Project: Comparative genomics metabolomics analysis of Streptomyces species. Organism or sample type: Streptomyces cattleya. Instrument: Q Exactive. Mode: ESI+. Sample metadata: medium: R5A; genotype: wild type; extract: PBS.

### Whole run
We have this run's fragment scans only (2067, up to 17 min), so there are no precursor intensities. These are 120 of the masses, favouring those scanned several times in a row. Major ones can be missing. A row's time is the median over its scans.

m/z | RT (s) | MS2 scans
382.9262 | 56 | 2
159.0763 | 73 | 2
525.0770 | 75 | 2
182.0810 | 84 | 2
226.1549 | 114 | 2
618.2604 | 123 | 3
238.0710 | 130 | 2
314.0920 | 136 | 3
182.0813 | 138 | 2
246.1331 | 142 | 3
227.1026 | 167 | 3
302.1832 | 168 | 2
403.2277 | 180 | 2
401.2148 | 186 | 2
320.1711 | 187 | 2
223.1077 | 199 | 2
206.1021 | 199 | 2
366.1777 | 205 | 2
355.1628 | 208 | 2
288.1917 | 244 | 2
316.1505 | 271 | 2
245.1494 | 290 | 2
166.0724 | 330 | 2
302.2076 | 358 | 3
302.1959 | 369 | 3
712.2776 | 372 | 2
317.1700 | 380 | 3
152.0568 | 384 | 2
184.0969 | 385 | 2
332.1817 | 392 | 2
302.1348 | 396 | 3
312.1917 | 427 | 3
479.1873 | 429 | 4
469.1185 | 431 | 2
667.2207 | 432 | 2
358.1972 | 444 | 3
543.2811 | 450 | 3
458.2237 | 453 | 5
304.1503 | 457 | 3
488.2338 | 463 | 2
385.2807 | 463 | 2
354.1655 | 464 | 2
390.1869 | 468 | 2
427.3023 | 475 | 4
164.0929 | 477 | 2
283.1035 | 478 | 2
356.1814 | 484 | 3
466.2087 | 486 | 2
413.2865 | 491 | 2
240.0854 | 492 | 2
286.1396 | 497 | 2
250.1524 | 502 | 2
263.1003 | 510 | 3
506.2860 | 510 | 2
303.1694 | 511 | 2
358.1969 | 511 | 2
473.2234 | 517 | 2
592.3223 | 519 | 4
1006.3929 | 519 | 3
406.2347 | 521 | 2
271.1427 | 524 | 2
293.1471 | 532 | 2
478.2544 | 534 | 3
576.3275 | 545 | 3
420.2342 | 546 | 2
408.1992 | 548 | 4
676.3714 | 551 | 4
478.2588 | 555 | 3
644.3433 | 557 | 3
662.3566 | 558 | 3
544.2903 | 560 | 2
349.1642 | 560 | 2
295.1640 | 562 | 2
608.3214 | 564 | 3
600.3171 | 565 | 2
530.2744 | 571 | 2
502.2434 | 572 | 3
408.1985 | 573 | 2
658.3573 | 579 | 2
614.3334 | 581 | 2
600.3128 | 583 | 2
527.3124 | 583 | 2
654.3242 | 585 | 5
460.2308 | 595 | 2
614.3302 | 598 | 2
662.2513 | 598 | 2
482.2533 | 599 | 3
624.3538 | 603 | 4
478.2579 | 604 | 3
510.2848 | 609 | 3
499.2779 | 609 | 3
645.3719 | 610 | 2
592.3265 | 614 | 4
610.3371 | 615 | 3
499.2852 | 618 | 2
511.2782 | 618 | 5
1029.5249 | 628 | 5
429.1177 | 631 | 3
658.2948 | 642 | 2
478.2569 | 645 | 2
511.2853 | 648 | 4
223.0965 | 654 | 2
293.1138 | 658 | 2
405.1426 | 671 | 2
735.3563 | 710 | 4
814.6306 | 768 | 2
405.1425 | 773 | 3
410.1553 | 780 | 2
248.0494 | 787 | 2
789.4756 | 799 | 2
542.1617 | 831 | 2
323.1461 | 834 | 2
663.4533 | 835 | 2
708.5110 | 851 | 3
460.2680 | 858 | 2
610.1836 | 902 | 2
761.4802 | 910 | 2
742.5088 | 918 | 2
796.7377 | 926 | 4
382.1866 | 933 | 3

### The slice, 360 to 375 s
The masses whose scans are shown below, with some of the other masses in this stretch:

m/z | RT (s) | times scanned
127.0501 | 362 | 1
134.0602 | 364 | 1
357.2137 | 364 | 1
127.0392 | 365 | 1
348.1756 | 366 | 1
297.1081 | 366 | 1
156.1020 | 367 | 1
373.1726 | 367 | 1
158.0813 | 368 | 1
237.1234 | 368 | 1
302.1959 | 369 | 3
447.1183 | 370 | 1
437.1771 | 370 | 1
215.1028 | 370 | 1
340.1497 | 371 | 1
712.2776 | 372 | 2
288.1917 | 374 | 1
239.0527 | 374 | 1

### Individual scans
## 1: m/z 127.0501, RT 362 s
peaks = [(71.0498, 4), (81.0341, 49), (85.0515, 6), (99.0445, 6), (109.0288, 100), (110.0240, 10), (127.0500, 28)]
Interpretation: Composition C5H7N2O2+; not identified further.

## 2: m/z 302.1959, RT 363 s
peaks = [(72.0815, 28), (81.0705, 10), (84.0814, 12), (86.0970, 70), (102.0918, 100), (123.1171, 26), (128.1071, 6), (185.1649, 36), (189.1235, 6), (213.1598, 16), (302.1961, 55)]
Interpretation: Ion formula probably C15H28NO5+. Confidence 0.74.
Annotated peaks: 72.0815: C4H10N+ | 81.0705: C6H9+ | 84.0814: C5H10N+ | 86.0970: C5H12N+ | 102.0918: C5H12NO+ | 123.1171: C9H15+ (loss of C6H13NO5) | 128.1071: C7H14NO+ (loss of C8H14O4) | 302.1961: precursor
Possible structures for C15H27NO5 [M+H]+ (probability): CC1(C)CC(OC(=O)CCC(=O)O)CC(C)(C)N1CCO: 0.18 | CCON1C(C)(C)CC(OC(=O)CCC(=O)O)CC1(C)C: 0.05 | none of these: 0.77

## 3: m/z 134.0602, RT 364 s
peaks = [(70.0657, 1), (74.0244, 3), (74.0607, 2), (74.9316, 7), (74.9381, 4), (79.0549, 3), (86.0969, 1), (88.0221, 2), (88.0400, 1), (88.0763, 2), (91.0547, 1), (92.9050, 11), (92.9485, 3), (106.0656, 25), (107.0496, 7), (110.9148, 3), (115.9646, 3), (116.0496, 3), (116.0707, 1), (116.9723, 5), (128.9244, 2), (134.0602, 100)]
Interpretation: Tentatively 2-Oxindole, O=C1Cc2ccccc2N1 (C8H7NO, [M+H]+).

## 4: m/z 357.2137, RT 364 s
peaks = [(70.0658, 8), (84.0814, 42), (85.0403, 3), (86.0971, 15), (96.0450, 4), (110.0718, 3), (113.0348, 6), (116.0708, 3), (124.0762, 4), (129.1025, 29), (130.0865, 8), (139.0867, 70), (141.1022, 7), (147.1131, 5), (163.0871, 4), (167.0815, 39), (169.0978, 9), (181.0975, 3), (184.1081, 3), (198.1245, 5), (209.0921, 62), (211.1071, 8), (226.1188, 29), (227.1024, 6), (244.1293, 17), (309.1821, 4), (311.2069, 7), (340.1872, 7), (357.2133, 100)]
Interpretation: Composition C16H29N4O5+; not identified further. Confidence 0.99.
Annotated peaks: 70.0658: C4H8N+ | 84.0814: C5H10N+ | 85.0403: C3H5N2O+ | 86.0971: C5H12N+ | 96.0450: C5H6NO+ | 110.0718: C5H8N3+ | 113.0348: C4H5N2O2+ | 116.0708: C5H10NO2+ | 124.0762: C7H10NO+ | 129.1025: C6H13N2O+ | 130.0865: C6H12NO2+ | 139.0867: C7H11N2O+ | 141.1022: C7H13N2O+ | 147.1131: C6H15N2O2+ | 163.0871: C9H11N2O+ (loss of C7H18N2O4) | 167.0815: C8H11N2O2+ (loss of C8H18N2O3) | 169.0978: C8H13N2O2+ (loss of C8H16N2O3) | 181.0975: C9H13N2O2+ (loss of C7H16N2O3) | 184.1081: C8H14N3O2+ (loss of C8H15NO3) | 198.1245: C9H16N3O2+ (loss of C7H13NO3) | 209.0921: C10H13N2O3+ (loss of C6H16N2O2) | 226.1188: C10H16N3O3+ (loss of C6H13NO2) | 227.1024: C10H15N2O4+ (loss of C6H14N2O) | 244.1293: C10H18N3O4+ (loss of C6H11NO) | 340.1872: C16H26N3O5+ (loss of NH3) | 357.2133: precursor

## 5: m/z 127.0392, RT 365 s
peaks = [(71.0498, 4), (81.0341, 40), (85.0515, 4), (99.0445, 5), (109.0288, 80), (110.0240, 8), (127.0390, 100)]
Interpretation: Composition C6H7O3+; not identified further. Confidence 1.00.
Annotated peaks: 71.0498: C4H7O+ (loss of C2O2) | 81.0341: C5H5O+ (loss of CH2O2) | 99.0445: C5H7O2+ (loss of CO) | 109.0288: C6H5O2+ (loss of H2O) | 127.0390: precursor

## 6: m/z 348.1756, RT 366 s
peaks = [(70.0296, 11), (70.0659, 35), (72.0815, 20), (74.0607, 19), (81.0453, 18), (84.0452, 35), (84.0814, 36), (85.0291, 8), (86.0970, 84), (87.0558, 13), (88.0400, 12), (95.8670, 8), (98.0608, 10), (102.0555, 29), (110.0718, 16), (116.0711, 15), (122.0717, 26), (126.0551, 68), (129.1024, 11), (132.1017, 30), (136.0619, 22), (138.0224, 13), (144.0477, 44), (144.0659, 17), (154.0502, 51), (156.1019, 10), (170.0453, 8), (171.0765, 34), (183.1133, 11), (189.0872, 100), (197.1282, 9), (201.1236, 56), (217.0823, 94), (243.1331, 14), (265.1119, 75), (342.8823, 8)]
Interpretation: Tentatively Ser-Glu-Ile, CCC(C)C(NC(=O)C(CCC(=O)O)NC(=O)C(N)CO)C(=O)O or a related isomer (C14H25N3O7, [M+H]+). Confidence 0.51.
Annotated peaks: 70.0296: C3H4NO+ | 70.0659: C4H8N+ | 72.0815: C4H10N+ | 74.0607: C3H8NO+ | 81.0453: C4H5N2+ | 84.0452: C4H6NO+ | 84.0814: C5H10N+ | 85.0291: C4H5O2+ | 86.0970: C5H12N+ | 87.0558: C3H7N2O+ | 88.0400: C3H6NO2+ | 98.0608: C5H8NO+ | 102.0555: C4H8NO2+ | 110.0718: C5H8N3+ | 116.0711: C5H10NO2+ | 122.0717: C6H8N3+ | 126.0551: C6H8NO2+ | 129.1024: C6H13N2O+ | 132.1017: C6H14NO2+ | 144.0659: C6H10NO3+ | 154.0502: C7H8NO3+ (loss of C7H18N2O4) | 156.1019: C8H14NO2+ (loss of C6H12N2O5) | 170.0453: C7H8NO4+ (loss of C7H18N2O3) | 171.0765: C7H11N2O3+ (loss of C7H15NO4) | 183.1133: C9H15N2O2+ (loss of C5H11NO5) | 189.0872: C7H13N2O4+ (loss of C7H13NO3) | 197.1282: C10H17N2O2+ (loss of C4H9NO5) | 201.1236: C9H17N2O3+ (loss of C5H9NO4) | 217.0823: C8H13N2O5+ (loss of C6H13NO2)
Possible structures for C14H25N3O7 [M+H]+ (probability): Ser-Glu-Ile, CCC(C)C(NC(=O)C(CCC(=O)O)NC(=O)C(N)CO)C(=O)O: 0.12 | Ser-Glu-Leu, CC(C)CC(NC(=O)C(CCC(=O)O)NC(=O)C(N)CO)C(=O)O: 0.12 | none of these: 0.76

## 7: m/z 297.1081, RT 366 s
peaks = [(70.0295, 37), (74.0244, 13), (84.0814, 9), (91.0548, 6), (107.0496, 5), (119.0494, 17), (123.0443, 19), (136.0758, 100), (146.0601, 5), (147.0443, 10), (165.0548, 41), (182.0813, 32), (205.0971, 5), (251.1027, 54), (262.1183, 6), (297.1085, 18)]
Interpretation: Tentatively NC(CC(=O)NC(Cc1ccc(O)cc1)C(=O)O)C(=O)O (C13H16N2O6, [M+H]+). Confidence 0.61.
Annotated peaks: 70.0295: C3H4NO+ | 74.0244: C2H4NO2+ | 84.0814: C5H10N+ | 91.0548: C7H7+ | 107.0496: C7H7O+ (loss of C6H10N2O5) | 119.0494: C8H7O+ (loss of C5H10N2O5) | 123.0443: C7H7O2+ (loss of C6H10N2O4) | 136.0758: C8H10NO+ (loss of C5H7NO5) | 146.0601: C9H8NO+ (loss of C4H9NO5) | 147.0443: C9H7O2+ (loss of C4H10N2O4) | 165.0548: C9H9O3+ (loss of C4H8N2O3) | 182.0813: C9H12NO3+ (loss of C4H5NO3) | 205.0971: C11H13N2O2+ (loss of C2H4O4) | 251.1027: C12H15N2O4+ (loss of CH2O2) | 297.1085: precursor
Possible structures for C13H16N2O6 [M+H]+ (probability): NC(CC(=O)NC(Cc1ccc(O)cc1)C(=O)O)C(=O)O: 0.61 | Aspartyltyrosine, NC(CC(=O)O)C(=O)NC(Cc1ccc(O)cc1)C(=O)O: 0.09 | none of these: 0.30

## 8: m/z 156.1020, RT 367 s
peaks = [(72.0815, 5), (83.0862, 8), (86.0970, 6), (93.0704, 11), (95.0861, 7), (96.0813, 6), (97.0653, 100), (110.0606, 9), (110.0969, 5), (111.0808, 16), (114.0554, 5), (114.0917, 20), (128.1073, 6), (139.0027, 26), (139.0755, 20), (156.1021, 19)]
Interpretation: Tentatively Bemegride, CCC1(C)CC(=O)NC(=O)C1 (C8H13NO2, [M+H]+). Confidence 0.58.
Annotated peaks: 72.0815: C4H10N+ (loss of C4H4O2) | 83.0862: C6H11+ (loss of C2H3NO2) | 86.0970: C5H12N+ (loss of C3H2O2) | 93.0704: C7H9+ (loss of CH5NO2) | 95.0861: C7H11+ (loss of CH3NO2) | 96.0813: C6H10N+ (loss of C2H4O2) | 97.0653: C6H9O+ (loss of C2H5NO) | 110.0606: C6H8NO+ (loss of C2H6O) | 110.0969: C7H12N+ (loss of CH2O2) | 111.0808: C7H11O+ (loss of CH3NO) | 114.0554: C5H8NO2+ (loss of C3H6) | 114.0917: C6H12NO+ (loss of C2H2O) | 128.1073: C7H14NO+ (loss of CO) | 139.0755: C8H11O2+ (loss of NH3) | 156.1021: precursor
Possible structures for C8H13NO2 [M+H]+ (probability): Bemegride, CCC1(C)CC(=O)NC(=O)C1: 0.58 | 4-propan-2-ylpiperidine-2,6-dione, CC(C)C1CC(=O)NC(=O)C1: 0.07 | 3-ethyl-4-methylpiperidine-2,6-dione, CCC1C(=O)NC(=O)CC1C: 0.04 | 4,4-dimethylazepane-2,7-dione, CC1(C)CCC(=O)NC(=O)C1: 0.03 | none of these: 0.28

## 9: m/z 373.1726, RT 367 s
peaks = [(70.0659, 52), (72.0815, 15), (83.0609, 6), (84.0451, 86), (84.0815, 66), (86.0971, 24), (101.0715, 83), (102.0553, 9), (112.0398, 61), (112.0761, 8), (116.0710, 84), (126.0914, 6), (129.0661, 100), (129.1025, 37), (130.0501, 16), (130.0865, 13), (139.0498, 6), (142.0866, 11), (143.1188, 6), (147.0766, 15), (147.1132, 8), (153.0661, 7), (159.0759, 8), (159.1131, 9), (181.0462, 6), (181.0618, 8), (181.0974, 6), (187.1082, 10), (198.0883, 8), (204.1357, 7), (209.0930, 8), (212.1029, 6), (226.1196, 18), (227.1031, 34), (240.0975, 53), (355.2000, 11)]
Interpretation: By mass alone: 159.1131 C7H15N2O2+, 153.0661 C7H9N2O2+, 147.1132 C6H15N2O2+, 147.0766 C5H11N2O3+, 142.0866 C7H12NO2+, 130.0865 C6H12NO2+, 130.0501 C5H8NO3+, 129.1025 C6H13N2O+, 129.0661 C5H9N2O2+, 126.0914 C7H12NO+, 116.0710 C5H10NO2+, 112.0761 C6H10NO+, 112.0398 C5H6NO2+, 102.0553 C4H8NO2+, 101.0715 C4H9N2O+, 86.0971 C5H12N+, 84.0815 C5H10N+, 84.0451 C4H6NO+, 83.0609 C4H7N2+, 72.0815 C4H10N+. Commonly read as 86.0971 (leucine or isoleucine immonium), 84.0815 (lysine or pipecolate immonium), 84.0451 (glutamate or glutamine fragment), though other structures fit.

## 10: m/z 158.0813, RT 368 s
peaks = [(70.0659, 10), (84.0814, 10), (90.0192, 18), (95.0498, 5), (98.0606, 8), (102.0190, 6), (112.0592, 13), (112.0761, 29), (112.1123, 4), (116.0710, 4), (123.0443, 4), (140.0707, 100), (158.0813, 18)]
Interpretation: Likely formula C7H11NO3 ([M+H]+, ion C7H12NO3+). Confidence 0.83.
Annotated peaks: 70.0659: C4H8N+ (loss of C3H4O3) | 84.0814: C5H10N+ (loss of C2H2O3) | 90.0192: C2H4NO3+ (loss of C5H8) | 95.0498: C6H7O+ (loss of CH5NO2) | 98.0606: C5H8NO+ (loss of C2H4O2) | 102.0190: C3H4NO3+ (loss of C4H8) | 112.0761: C6H10NO+ (loss of CH2O2) | 116.0710: C5H10NO2+ (loss of C2H2O) | 123.0443: C7H7O2+ (loss of H2O + NH3) | 140.0707: C7H10NO2+ (loss of H2O) | 158.0813: precursor

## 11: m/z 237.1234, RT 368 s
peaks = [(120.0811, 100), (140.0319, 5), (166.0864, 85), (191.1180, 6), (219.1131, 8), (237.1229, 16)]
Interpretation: Likely formula C12H16N2O3 ([M+H]+, ion C12H17N2O3+). Confidence 0.98. Class: Carboxylic acids and derivatives.
Annotated peaks: 120.0811: C8H10N+ (loss of C4H7NO3) | 166.0864: C9H12NO2+ (loss of C3H5NO) | 191.1180: C11H15N2O+ (loss of CH2O2) | 219.1131: C12H15N2O2+ (loss of H2O) | 237.1229: precursor
Possible structures for C12H16N2O3 [M+H]+ (probability): Ala-phe, CC(N)C(=O)NC(Cc1ccccc1)C(=O)O: 0.30 | none of these: 0.70

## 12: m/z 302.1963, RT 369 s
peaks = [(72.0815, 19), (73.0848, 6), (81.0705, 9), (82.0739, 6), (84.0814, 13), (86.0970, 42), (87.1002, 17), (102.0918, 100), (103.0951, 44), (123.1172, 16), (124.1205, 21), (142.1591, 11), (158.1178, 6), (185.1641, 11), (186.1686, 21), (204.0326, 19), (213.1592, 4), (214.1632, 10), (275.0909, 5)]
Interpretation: Tentatively CC1(C)CC(OC(=O)CCC(=O)O)CC(C)(C)N1CCO (C15H27NO5, [M+H]+). A better scan would help confirm this. Confidence 0.57.
Annotated peaks: 72.0815: C4H10N+ | 81.0705: C6H9+ | 84.0814: C5H10N+ | 86.0970: C5H12N+ | 102.0918: C5H12NO+ | 123.1172: C9H15+ (loss of C6H13NO5) | 142.1591: C9H20N+ (loss of C6H8O5) | 158.1178: C8H16NO2+ (loss of C7H12O3)
Possible structures for C15H27NO5 [M+H]+ (probability): CC1(C)CC(OC(=O)CCC(=O)O)CC(C)(C)N1CCO: 0.57 | CCON1C(C)(C)CC(OC(=O)CCC(=O)O)CC1(C)C: 0.04 | none of these: 0.39

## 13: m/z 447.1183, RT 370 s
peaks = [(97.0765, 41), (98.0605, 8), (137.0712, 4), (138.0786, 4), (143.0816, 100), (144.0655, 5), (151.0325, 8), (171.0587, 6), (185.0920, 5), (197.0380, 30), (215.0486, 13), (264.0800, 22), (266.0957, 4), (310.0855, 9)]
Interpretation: Tentatively Cephamycin C, COC1(NC(=O)CCCC(N)C(=O)O)C(=O)N2C(C(=O)O)=C(COC(N)=O)CSC21 (C16H22N4O9S, [M+H]+). Confidence 0.69.
Annotated peaks: 97.0765: C5H9N2+ | 98.0605: C5H8NO+ | 137.0712: C7H9N2O+ | 143.0816: C6H11N2O2+ | 144.0655: C6H10NO3+ | 151.0325: C7H7N2S+ | 171.0587: C7H11N2OS+ | 185.0920: C8H13N2O3+ | 215.0486: C8H11N2O3S+ | 264.0800: C12H14N3O2S+ (loss of C4H9NO7) | 266.0957: C12H16N3O2S+ (loss of C4H7NO7) | 310.0855: C13H16N3O4S+ (loss of C3H7NO5)
Possible structures for C16H22N4O9S [M+H]+ (probability): Cephamycin C, COC1(NC(=O)CCCC(N)C(=O)O)C(=O)N2C(C(=O)O)=C(COC(N)=O)CSC21: 0.69 | none of these: 0.31

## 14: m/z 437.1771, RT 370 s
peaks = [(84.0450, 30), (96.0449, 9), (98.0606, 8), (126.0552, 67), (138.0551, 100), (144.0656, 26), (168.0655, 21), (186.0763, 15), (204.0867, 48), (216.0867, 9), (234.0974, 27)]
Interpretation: Tentatively (NAG)(anMUR)-None, CC(=O)NC1C(OC2C3COC(O3)C(N)C2OC(C)C(=O)O)OC(CO)C(O)C1O or a related isomer (C17H28N2O11, [M+H]+). Confidence 0.61. Class: Organooxygen compounds.
Annotated peaks: 84.0450: C4H6NO+ | 96.0449: C5H6NO+ | 98.0606: C5H8NO+ | 126.0552: C6H8NO2+ | 138.0551: C7H8NO2+ | 144.0656: C6H10NO3+ | 168.0655: C8H10NO3+ | 186.0763: C8H12NO4+ | 204.0867: C8H14NO5+ | 216.0867: C9H14NO5+ | 234.0974: C9H16NO6+
Possible structures for C17H28N2O11 [M+H]+ (probability): (NAG)(anMUR)-None, CC(=O)NC1C(OC2C3COC(O3)C(N)C2OC(C)C(=O)O)OC(CO)C(O)C1O: 0.10 | none of these: 0.90

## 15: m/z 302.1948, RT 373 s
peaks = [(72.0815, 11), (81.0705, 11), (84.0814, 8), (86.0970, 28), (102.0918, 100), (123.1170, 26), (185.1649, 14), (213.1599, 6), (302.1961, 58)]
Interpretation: Likely formula C15H27NO5 ([M+H]+, ion C15H28NO5+). Confidence 0.71.
Annotated peaks: 72.0815: C4H10N+ | 81.0705: C6H9+ | 84.0814: C5H10N+ | 86.0970: C5H12N+ | 102.0918: C5H12NO+ | 123.1170: C9H15+ (loss of C6H13NO5) | 302.1961: precursor
Possible structures for C15H27NO5 [M+H]+ (probability): CC1(C)CC(OC(=O)CCC(=O)O)CC(C)(C)N1CCO: 0.18 | CCON1C(C)(C)CC(OC(=O)CCC(=O)O)CC1(C)C: 0.05 | none of these: 0.77

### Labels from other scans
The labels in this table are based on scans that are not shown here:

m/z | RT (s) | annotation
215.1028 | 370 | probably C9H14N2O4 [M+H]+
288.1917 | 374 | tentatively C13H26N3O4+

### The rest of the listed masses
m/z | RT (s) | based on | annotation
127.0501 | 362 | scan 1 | probably C5H7N2O2+
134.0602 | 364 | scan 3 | tentatively 2-Oxindole, C8H7NO [M+H]+
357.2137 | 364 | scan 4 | C16H29N4O5+
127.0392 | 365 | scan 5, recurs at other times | C6H7O3+ (perhaps background, or a peak's tail)
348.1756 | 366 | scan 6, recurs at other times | tentatively Ser-Glu-Ile or an isomer, C14H25N3O7 [M+H]+ (perhaps background, or a peak's tail)
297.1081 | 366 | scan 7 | tentatively NC(CC(=O)NC(Cc1ccc(O)cc1)C(=O)O)C(=O)O, C13H16N2O6 [M+H]+
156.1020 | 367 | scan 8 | tentatively Bemegride, C8H13NO2 [M+H]+
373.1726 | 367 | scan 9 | unknown
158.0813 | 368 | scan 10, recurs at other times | probably C7H11NO3 [M+H]+ (perhaps background, or a peak's tail)
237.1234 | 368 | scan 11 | probably C12H16N2O3 [M+H]+
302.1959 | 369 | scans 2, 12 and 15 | tentatively CC1(C)CC(OC(=O)CCC(=O)O)CC(C)(C)N1CCO, C15H27NO5 [M+H]+, usually a lab contaminant
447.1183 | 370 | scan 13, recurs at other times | tentatively Cephamycin C, C16H22N4O9S [M+H]+ (perhaps background, or a peak's tail)
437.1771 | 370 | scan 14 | tentatively (NAG)(anMUR)-None or an isomer, C17H28N2O11 [M+H]+
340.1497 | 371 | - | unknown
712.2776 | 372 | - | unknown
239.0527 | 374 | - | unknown